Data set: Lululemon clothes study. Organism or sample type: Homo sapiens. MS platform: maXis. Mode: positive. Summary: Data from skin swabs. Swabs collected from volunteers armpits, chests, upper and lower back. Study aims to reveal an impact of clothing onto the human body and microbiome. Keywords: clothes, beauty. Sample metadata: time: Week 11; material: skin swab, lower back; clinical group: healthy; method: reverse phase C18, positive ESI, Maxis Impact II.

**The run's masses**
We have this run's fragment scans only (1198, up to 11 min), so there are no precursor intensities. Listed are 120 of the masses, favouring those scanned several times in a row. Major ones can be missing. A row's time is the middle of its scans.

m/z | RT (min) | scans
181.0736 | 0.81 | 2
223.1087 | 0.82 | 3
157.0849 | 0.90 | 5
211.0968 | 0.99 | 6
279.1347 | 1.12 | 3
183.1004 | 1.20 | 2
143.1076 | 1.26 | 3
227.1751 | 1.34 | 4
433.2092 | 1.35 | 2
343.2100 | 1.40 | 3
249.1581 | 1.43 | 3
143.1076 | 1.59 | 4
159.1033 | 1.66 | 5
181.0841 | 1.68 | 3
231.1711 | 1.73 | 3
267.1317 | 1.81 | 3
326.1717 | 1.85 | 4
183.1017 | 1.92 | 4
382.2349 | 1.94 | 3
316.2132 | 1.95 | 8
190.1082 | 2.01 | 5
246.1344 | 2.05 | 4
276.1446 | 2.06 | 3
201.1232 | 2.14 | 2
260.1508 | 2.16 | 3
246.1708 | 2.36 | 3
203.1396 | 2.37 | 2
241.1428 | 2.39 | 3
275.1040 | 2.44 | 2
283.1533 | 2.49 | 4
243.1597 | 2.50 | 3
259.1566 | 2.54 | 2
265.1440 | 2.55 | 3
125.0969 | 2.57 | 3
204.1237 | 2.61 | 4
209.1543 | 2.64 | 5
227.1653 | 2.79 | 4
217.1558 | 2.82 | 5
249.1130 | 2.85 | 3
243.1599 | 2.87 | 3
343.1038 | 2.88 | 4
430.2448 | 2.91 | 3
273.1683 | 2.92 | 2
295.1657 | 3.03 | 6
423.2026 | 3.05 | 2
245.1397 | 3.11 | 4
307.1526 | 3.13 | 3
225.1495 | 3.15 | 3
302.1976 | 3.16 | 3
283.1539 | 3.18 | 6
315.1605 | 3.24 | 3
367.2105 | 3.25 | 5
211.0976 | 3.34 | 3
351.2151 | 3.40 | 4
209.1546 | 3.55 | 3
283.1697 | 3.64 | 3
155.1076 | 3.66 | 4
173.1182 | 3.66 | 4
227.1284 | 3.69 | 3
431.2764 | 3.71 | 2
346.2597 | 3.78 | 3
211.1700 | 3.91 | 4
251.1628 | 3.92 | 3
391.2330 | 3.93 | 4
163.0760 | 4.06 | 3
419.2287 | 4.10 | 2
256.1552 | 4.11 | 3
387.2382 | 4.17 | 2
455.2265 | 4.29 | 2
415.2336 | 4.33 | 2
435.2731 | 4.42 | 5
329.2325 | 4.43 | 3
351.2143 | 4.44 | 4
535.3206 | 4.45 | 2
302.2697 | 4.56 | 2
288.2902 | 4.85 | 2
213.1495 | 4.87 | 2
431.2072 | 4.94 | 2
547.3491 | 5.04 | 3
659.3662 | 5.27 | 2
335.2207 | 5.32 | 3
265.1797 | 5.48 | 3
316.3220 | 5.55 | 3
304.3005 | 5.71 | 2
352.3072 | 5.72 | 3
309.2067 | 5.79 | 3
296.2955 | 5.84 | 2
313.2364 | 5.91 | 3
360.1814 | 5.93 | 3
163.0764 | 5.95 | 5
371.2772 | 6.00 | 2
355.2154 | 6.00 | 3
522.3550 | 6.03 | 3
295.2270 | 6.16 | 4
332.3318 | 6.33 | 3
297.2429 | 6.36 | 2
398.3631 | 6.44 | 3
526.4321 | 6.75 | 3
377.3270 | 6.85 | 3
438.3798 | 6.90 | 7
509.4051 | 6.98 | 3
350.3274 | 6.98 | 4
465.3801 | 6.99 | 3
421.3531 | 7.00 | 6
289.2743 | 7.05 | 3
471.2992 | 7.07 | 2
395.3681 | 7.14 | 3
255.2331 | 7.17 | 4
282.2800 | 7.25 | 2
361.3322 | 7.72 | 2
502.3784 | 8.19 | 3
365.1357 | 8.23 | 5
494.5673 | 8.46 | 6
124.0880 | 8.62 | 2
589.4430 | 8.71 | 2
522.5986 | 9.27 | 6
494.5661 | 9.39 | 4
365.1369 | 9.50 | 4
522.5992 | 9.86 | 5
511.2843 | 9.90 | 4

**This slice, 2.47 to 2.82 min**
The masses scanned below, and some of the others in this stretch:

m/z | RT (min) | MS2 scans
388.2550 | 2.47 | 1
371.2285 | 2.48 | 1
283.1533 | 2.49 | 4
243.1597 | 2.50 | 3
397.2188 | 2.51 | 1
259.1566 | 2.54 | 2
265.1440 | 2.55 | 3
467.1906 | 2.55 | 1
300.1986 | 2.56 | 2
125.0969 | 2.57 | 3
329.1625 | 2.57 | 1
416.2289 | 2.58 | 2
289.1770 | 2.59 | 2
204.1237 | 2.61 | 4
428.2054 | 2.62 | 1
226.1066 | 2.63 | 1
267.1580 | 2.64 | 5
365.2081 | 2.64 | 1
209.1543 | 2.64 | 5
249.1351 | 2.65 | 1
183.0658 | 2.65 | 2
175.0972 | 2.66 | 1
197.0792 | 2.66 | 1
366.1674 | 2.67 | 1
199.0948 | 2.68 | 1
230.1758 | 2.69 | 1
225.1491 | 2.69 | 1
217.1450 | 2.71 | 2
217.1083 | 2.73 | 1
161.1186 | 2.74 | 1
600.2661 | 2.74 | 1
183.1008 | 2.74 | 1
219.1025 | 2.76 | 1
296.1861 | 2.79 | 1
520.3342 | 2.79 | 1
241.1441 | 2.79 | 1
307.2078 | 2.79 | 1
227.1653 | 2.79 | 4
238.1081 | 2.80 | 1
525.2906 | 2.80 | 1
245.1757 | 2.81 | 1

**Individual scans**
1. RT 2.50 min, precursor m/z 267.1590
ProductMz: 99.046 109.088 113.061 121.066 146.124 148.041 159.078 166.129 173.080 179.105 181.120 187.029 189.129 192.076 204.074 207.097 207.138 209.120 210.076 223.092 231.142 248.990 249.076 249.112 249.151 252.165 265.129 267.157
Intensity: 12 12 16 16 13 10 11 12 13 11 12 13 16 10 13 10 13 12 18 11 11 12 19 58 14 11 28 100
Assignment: Best ion formula, uncertain: C15H23O4+.

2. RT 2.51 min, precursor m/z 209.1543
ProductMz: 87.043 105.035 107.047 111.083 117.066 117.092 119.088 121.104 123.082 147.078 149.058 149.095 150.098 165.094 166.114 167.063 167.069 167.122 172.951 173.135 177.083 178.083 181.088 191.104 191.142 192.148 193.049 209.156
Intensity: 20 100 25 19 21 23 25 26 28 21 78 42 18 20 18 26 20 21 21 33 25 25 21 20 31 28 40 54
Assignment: Best ion formula, uncertain: C13H21O2+. Much of the strong signal is not assigned to this ion.

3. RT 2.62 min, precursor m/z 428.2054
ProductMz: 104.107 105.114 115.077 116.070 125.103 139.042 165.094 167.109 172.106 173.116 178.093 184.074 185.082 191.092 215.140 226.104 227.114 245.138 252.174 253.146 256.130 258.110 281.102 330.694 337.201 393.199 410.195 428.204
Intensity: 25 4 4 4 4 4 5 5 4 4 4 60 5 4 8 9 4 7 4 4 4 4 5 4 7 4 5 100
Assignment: A weak lead: LPC 9:1;O2, C17H34NO9P, [M+H]+. Confidence 0.57.
Peak assignments: 104.107: C5H14NO+; 115.077: C6H11O2+; 116.070: C5H10NO2+; 167.109: C10H15O2+; 173.116: C9H17O3+; 185.082: C9H13O4+; 191.092: C8H15O5+; 245.138: C12H21O5+; 252.174: C11H27NO3P+; 253.146: C14H21O4+; 256.130: C9H23NO5P+; 258.110: C8H21NO6P+; 281.102: C14H17O6+; 410.195: C17H33NO8P+ (loss of H2O); 428.204: precursor

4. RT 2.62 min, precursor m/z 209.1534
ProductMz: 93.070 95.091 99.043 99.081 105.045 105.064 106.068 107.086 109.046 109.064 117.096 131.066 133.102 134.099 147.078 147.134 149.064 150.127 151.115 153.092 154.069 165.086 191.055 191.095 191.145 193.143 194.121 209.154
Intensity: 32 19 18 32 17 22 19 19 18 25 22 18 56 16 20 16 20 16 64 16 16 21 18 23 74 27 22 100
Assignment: The ion is C13H21O2+.

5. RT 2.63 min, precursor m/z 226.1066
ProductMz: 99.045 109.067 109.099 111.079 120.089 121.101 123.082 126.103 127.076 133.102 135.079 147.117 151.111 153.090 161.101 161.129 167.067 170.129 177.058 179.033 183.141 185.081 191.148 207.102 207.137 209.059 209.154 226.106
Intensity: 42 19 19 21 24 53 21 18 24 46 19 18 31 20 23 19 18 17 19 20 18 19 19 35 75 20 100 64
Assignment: No formula scored well. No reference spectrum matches.

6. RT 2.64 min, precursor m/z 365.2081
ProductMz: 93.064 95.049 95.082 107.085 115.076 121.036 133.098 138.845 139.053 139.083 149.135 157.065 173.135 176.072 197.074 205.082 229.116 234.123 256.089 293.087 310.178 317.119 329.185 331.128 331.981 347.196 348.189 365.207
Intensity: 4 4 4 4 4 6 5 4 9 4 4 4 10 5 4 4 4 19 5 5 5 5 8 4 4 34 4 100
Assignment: Neutral losses: H2O to 347.196, 2 H2O to 329.185. No formula scored well. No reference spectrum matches.

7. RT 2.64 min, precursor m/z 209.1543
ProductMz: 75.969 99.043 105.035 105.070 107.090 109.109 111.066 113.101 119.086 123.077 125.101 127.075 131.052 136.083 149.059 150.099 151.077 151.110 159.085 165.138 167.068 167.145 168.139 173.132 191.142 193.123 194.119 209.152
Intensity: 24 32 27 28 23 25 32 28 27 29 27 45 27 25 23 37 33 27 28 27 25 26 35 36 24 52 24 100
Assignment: Best ion formula, uncertain: C13H21O2+. Much of the strong signal is not assigned to this ion.

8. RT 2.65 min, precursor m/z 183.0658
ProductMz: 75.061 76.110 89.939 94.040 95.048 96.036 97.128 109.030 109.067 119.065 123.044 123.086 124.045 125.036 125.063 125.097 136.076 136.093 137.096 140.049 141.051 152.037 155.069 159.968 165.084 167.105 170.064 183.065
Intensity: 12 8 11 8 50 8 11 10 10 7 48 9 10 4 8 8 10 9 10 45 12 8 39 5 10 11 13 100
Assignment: Likely formula C9H10O4 ([M+H]+, ion C9H11O4+).

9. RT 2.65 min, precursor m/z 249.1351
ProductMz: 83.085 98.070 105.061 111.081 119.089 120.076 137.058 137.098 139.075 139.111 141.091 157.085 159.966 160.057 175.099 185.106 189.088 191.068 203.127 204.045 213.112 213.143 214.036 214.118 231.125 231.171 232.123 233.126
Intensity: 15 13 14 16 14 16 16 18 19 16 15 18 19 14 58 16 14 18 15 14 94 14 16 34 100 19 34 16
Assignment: A weak lead: MG 8:1;O2, C11H20O6, [M+H]+. This scan alone may not settle the call. Confidence 0.64.
Peak assignments: 83.085: C6H11+; 111.081: C7H11O+; 137.058: C8H9O2+; 137.098: C9H13O+; 139.075: C8H11O2+; 139.111: C9H15O+; 141.091: C8H13O2+; 157.085: C8H13O3+ (loss of C3H8O3); 175.099: C8H15O4+ (loss of C3H6O2); 203.127: C10H19O4+ (loss of CH2O2); 213.112: C11H17O4+ (loss of 2 H2O); 231.125: C11H19O5+ (loss of H2O)

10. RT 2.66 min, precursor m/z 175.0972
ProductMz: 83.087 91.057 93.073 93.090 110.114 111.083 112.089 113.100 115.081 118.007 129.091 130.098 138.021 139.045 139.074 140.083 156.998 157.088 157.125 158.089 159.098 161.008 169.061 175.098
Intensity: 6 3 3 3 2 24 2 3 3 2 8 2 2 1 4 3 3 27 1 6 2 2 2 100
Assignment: Tentatively Suberic acid, O=C(O)CCCCCCC(=O)O (C8H14O4, [M+H]+). This scan alone may not settle the call. Confidence 0.56.
Possible structures for C8H14O4 [M+H]+ (probability): Suberic acid, O=C(O)CCCCCCC(=O)O: 56%; other: 44%
Peak assignments: 83.087: C6H11+ (loss of C2H4O4); 129.091: C7H13O2+ (loss of CH2O2); 139.074: C8H11O2+ (loss of 2 H2O); 157.088: C8H13O3+ (loss of H2O); 175.098: precursor

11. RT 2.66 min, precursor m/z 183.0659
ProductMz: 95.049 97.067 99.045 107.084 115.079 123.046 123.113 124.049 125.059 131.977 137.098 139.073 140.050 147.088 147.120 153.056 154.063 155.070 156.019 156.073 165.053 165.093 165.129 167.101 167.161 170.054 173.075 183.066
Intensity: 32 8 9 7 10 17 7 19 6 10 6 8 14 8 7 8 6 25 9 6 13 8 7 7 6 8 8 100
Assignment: Likely formula C9H10O4 ([M+H]+, ion C9H11O4+).

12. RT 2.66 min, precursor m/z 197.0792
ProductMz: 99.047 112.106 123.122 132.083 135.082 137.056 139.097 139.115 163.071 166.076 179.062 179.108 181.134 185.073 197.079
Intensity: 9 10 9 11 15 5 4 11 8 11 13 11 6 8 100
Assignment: Comes out with scan 10, and the two masses fit one molecule, C8H14O4, as [M+H]+ there and [M+Na]+ here. That would make the ion C8H14NaO4+.

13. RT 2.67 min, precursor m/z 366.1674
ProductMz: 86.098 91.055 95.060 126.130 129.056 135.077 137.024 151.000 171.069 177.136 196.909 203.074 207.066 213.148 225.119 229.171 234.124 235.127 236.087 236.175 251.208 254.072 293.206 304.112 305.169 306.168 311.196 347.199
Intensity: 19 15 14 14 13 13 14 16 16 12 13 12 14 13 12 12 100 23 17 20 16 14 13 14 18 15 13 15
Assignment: Neutral losses: C5H8O4 to 234.124. Fragments with one fitting formula: 126.130 C8H16N+, 86.098 C5H12N+. Often a marker: 86.098 (leucine or isoleucine immonium); isomers are possible. No formula scored well. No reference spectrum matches.

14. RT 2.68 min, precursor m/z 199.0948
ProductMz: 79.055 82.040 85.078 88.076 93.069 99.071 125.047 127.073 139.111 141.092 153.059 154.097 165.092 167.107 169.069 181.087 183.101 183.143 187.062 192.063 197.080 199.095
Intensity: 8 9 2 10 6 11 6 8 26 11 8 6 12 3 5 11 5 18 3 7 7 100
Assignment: Fragments with one fitting formula: 88.076 C4H10NO+, 79.055 C6H7+. No formula scored well. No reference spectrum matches.

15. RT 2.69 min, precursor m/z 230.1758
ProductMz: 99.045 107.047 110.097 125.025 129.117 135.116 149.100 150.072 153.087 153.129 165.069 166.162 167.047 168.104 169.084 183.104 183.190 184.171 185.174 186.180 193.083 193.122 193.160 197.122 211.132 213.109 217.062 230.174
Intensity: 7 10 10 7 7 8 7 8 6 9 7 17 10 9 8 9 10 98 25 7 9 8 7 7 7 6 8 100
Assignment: Likely formula C12H23NO3 ([M+H]+, ion C12H24NO3+). Confidence 0.77. Class: Carboxylic acids and derivatives.
Peak assignments: 99.045: C5H7O2+; 110.097: C7H12N+; 135.116: C10H15+; 153.129: C10H17O+ (loss of C2H7NO2); 184.171: C11H22NO+ (loss of CH2O2); 230.174: precursor

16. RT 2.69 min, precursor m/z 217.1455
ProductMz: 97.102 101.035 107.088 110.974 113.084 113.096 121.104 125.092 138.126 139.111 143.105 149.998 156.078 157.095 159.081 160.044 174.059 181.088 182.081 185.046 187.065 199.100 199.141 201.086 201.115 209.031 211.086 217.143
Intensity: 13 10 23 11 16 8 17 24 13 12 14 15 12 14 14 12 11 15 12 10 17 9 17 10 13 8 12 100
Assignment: Best ion formula, uncertain: C11H21O4+. Another ion of the same compound would help confirm this. Much of the strong signal is not assigned to this ion.

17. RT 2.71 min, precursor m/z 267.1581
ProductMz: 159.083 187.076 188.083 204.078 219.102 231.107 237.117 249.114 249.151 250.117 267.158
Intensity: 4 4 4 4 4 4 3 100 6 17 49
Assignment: Best ion formula, uncertain: C15H23O4+. This scan alone may not settle the call. Much of the strong signal is not assigned to this ion.

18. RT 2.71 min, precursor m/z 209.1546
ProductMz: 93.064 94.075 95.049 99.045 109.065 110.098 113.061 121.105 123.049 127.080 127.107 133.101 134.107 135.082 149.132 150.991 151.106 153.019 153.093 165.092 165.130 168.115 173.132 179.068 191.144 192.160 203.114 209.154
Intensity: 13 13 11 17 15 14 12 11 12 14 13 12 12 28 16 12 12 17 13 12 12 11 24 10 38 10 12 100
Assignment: Best ion formula, uncertain: C13H21O2+. Confidence 0.87.
Peak assignments: 95.049: C6H7O+; 99.045: C5H7O2+; 109.065: C7H9O+; 113.061: C6H9O2+ (loss of C7H12); 133.101: C10H13+ (loss of C3H8O2); 135.082: C9H11O+ (loss of C4H10O); 149.132: C11H17+ (loss of C2H4O2); 153.093: C9H13O2+ (loss of C4H8); 165.092: C10H13O2+ (loss of C3H8); 173.132: C13H17+ (loss of 2 H2O); 191.144: C13H19O+ (loss of H2O); 209.154: precursor

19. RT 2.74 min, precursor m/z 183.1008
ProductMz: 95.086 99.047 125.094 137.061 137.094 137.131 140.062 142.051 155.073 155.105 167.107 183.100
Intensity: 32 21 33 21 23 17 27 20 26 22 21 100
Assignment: Best ion formula, uncertain: C10H15O3+. This scan alone may not settle the call.

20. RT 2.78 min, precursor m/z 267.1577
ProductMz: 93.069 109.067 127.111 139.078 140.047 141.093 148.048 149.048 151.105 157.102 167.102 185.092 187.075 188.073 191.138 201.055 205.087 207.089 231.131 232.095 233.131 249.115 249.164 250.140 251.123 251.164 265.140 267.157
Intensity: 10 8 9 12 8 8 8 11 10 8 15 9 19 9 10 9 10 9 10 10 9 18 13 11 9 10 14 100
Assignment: Best ion formula, uncertain: C15H23O4+. This scan alone may not settle the call.

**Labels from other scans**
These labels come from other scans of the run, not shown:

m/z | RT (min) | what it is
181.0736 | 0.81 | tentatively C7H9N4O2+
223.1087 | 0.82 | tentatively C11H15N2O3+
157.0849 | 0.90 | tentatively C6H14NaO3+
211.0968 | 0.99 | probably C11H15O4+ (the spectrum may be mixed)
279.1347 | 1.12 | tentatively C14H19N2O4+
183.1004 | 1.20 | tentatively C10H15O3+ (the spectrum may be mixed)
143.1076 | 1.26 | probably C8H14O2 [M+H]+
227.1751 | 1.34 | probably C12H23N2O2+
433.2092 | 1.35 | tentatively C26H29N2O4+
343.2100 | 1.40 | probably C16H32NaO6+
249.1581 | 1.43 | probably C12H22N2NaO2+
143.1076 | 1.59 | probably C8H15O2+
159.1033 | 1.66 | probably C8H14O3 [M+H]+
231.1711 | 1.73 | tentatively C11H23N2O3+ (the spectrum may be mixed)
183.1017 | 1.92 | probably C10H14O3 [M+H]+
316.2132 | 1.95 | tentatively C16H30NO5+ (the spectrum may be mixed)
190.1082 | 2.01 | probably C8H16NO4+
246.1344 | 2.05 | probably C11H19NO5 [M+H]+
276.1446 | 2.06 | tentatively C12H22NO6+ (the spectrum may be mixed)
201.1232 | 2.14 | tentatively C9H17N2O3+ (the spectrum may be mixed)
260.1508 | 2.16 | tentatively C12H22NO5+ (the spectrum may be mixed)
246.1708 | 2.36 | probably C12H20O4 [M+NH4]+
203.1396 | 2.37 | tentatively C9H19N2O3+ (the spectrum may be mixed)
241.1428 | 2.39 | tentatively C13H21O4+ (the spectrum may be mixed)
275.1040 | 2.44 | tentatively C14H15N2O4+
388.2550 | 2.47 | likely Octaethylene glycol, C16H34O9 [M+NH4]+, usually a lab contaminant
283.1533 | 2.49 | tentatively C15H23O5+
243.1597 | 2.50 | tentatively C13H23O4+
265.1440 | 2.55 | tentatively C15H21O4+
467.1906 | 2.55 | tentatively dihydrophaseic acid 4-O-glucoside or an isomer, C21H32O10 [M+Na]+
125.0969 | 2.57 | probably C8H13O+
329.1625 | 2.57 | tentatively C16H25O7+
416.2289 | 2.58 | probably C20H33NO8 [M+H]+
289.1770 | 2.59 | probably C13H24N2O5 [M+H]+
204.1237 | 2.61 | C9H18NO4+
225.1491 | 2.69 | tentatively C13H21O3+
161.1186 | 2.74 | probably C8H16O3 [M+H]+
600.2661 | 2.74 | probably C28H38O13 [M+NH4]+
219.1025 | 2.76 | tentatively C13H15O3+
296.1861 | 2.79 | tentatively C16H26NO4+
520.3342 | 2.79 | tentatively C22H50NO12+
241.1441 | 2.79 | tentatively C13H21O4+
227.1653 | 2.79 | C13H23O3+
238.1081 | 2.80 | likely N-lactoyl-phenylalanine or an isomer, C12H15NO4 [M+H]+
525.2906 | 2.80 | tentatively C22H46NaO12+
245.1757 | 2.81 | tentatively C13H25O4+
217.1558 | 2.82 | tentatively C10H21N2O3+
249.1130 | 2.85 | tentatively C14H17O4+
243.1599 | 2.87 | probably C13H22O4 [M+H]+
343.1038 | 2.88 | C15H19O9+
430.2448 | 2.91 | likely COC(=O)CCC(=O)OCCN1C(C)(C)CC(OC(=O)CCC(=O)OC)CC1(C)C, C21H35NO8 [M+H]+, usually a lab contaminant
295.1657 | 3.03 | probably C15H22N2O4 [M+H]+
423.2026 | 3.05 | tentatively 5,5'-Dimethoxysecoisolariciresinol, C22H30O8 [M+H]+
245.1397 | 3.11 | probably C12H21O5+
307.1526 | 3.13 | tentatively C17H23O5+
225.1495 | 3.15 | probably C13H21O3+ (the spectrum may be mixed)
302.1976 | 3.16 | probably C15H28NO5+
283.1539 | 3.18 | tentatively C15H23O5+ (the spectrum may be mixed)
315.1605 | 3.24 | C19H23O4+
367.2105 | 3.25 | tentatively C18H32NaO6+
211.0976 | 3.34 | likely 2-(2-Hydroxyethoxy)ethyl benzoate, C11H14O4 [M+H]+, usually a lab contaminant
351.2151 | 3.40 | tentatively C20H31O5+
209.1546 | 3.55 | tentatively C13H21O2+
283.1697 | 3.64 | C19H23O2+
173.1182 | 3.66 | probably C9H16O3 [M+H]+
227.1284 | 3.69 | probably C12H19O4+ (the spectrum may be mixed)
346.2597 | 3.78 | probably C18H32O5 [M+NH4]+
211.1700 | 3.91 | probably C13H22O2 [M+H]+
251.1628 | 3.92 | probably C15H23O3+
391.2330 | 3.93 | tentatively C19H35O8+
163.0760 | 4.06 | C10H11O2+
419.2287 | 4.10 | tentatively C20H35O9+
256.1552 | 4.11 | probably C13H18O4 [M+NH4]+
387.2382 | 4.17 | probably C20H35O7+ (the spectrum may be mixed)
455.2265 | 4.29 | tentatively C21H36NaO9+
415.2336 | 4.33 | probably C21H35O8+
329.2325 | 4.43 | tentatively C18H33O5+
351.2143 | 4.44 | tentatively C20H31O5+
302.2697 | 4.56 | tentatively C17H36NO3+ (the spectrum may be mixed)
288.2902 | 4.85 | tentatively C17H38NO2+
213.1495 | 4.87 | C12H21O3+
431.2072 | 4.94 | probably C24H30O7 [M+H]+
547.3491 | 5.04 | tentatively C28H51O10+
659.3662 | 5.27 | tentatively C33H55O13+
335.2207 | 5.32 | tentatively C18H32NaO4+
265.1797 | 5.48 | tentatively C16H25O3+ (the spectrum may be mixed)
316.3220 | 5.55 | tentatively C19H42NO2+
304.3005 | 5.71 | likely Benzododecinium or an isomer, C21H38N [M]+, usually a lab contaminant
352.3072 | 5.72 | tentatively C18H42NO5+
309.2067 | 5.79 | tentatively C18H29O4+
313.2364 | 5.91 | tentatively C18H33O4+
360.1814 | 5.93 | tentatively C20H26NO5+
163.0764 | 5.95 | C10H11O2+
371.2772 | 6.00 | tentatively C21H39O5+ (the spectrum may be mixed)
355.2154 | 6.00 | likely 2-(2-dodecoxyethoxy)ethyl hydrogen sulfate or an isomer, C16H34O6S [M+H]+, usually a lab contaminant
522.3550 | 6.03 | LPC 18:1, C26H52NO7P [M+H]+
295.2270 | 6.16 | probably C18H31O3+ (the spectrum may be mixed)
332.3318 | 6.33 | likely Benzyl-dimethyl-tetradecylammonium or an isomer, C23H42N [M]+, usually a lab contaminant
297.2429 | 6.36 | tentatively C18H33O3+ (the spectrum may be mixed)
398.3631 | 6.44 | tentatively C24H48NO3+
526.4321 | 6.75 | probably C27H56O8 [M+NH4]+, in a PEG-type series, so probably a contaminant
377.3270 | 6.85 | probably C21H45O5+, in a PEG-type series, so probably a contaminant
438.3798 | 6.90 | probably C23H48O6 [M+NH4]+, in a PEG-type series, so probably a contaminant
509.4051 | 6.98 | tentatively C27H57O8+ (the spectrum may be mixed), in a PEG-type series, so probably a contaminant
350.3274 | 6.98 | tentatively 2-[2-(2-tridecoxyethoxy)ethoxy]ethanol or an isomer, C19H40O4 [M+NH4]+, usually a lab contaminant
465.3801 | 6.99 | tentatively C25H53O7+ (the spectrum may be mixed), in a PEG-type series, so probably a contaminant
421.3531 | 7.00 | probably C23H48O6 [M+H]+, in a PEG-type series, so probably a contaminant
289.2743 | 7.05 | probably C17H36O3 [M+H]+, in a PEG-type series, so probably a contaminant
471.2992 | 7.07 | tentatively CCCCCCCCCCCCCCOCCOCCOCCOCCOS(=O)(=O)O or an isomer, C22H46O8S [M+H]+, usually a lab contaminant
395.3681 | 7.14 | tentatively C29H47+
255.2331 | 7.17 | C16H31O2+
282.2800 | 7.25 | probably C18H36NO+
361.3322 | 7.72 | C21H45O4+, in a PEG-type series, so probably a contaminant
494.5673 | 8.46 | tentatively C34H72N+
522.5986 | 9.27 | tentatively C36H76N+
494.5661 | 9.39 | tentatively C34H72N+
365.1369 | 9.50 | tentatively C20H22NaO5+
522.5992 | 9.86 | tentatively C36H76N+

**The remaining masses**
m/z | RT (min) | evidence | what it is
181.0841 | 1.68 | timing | probably [M+Na]+ of the molecule that gives 159.1033 (C8H14O3)
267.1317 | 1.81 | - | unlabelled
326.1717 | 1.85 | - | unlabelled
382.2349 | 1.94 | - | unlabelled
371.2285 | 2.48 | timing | probably [M+H]+ of the molecule that gives 388.2550 (likely Octaethylene glycol), usually a lab contaminant
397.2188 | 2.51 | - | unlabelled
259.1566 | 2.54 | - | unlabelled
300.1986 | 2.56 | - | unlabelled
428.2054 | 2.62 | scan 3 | tentatively LPC 9:1;O2, C17H34NO9P [M+H]+
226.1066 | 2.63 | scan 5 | unlabelled
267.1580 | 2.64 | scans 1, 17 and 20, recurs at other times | tentatively C15H23O4+ (perhaps background, or a peak's tail)
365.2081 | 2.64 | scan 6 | unlabelled
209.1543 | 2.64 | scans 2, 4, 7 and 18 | tentatively C13H21O2+ (the spectrum may be mixed)
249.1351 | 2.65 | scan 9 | tentatively MG 8:1;O2, C11H20O6 [M+H]+
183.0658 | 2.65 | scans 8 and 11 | probably C9H10O4 [M+H]+
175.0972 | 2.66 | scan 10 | tentatively Suberic acid, C8H14O4 [M+H]+
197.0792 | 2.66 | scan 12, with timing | probably [M+Na]+ of the molecule that gives 175.0972 (tentatively Suberic acid)
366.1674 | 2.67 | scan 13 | unlabelled
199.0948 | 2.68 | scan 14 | unlabelled
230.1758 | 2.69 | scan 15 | probably C12H23NO3 [M+H]+
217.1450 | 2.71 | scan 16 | tentatively C11H21O4+ (the spectrum may be mixed)
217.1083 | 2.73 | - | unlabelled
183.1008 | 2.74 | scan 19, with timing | tentatively C10H15O3+, though it may just be [M+Na]+ of the molecule that gives 161.1186 (C8H16O3)
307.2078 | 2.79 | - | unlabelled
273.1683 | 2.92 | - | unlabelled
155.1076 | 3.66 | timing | probably [M+H-H2O]+ of the molecule that gives 173.1182 (C9H16O3)
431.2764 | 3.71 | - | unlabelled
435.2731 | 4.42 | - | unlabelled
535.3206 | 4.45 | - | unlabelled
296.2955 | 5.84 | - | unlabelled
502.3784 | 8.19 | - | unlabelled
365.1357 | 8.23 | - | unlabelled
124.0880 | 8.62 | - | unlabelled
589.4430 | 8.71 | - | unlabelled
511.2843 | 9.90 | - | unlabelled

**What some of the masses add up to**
- At 1.66 min, 2 masses probably come from one molecule, C8H14O3: 159.1033 [M+H]+ and 181.0841 [M+Na]+.
- At 2.47 min, 2 masses probably come from one molecule, likely Octaethylene glycol (C16H34O9), usually a lab contaminant: 388.2550 [M+NH4]+ and 371.2285 [M+H]+.
- At 2.66 min, 2 masses probably come from one molecule, tentatively Suberic acid (C8H14O4): 175.0972 [M+H]+ and 197.0792 [M+Na]+.
- At 3.66 min, 2 masses probably come from one molecule, C9H16O3: 173.1182 [M+H]+ and 155.1076 [M+H-H2O]+.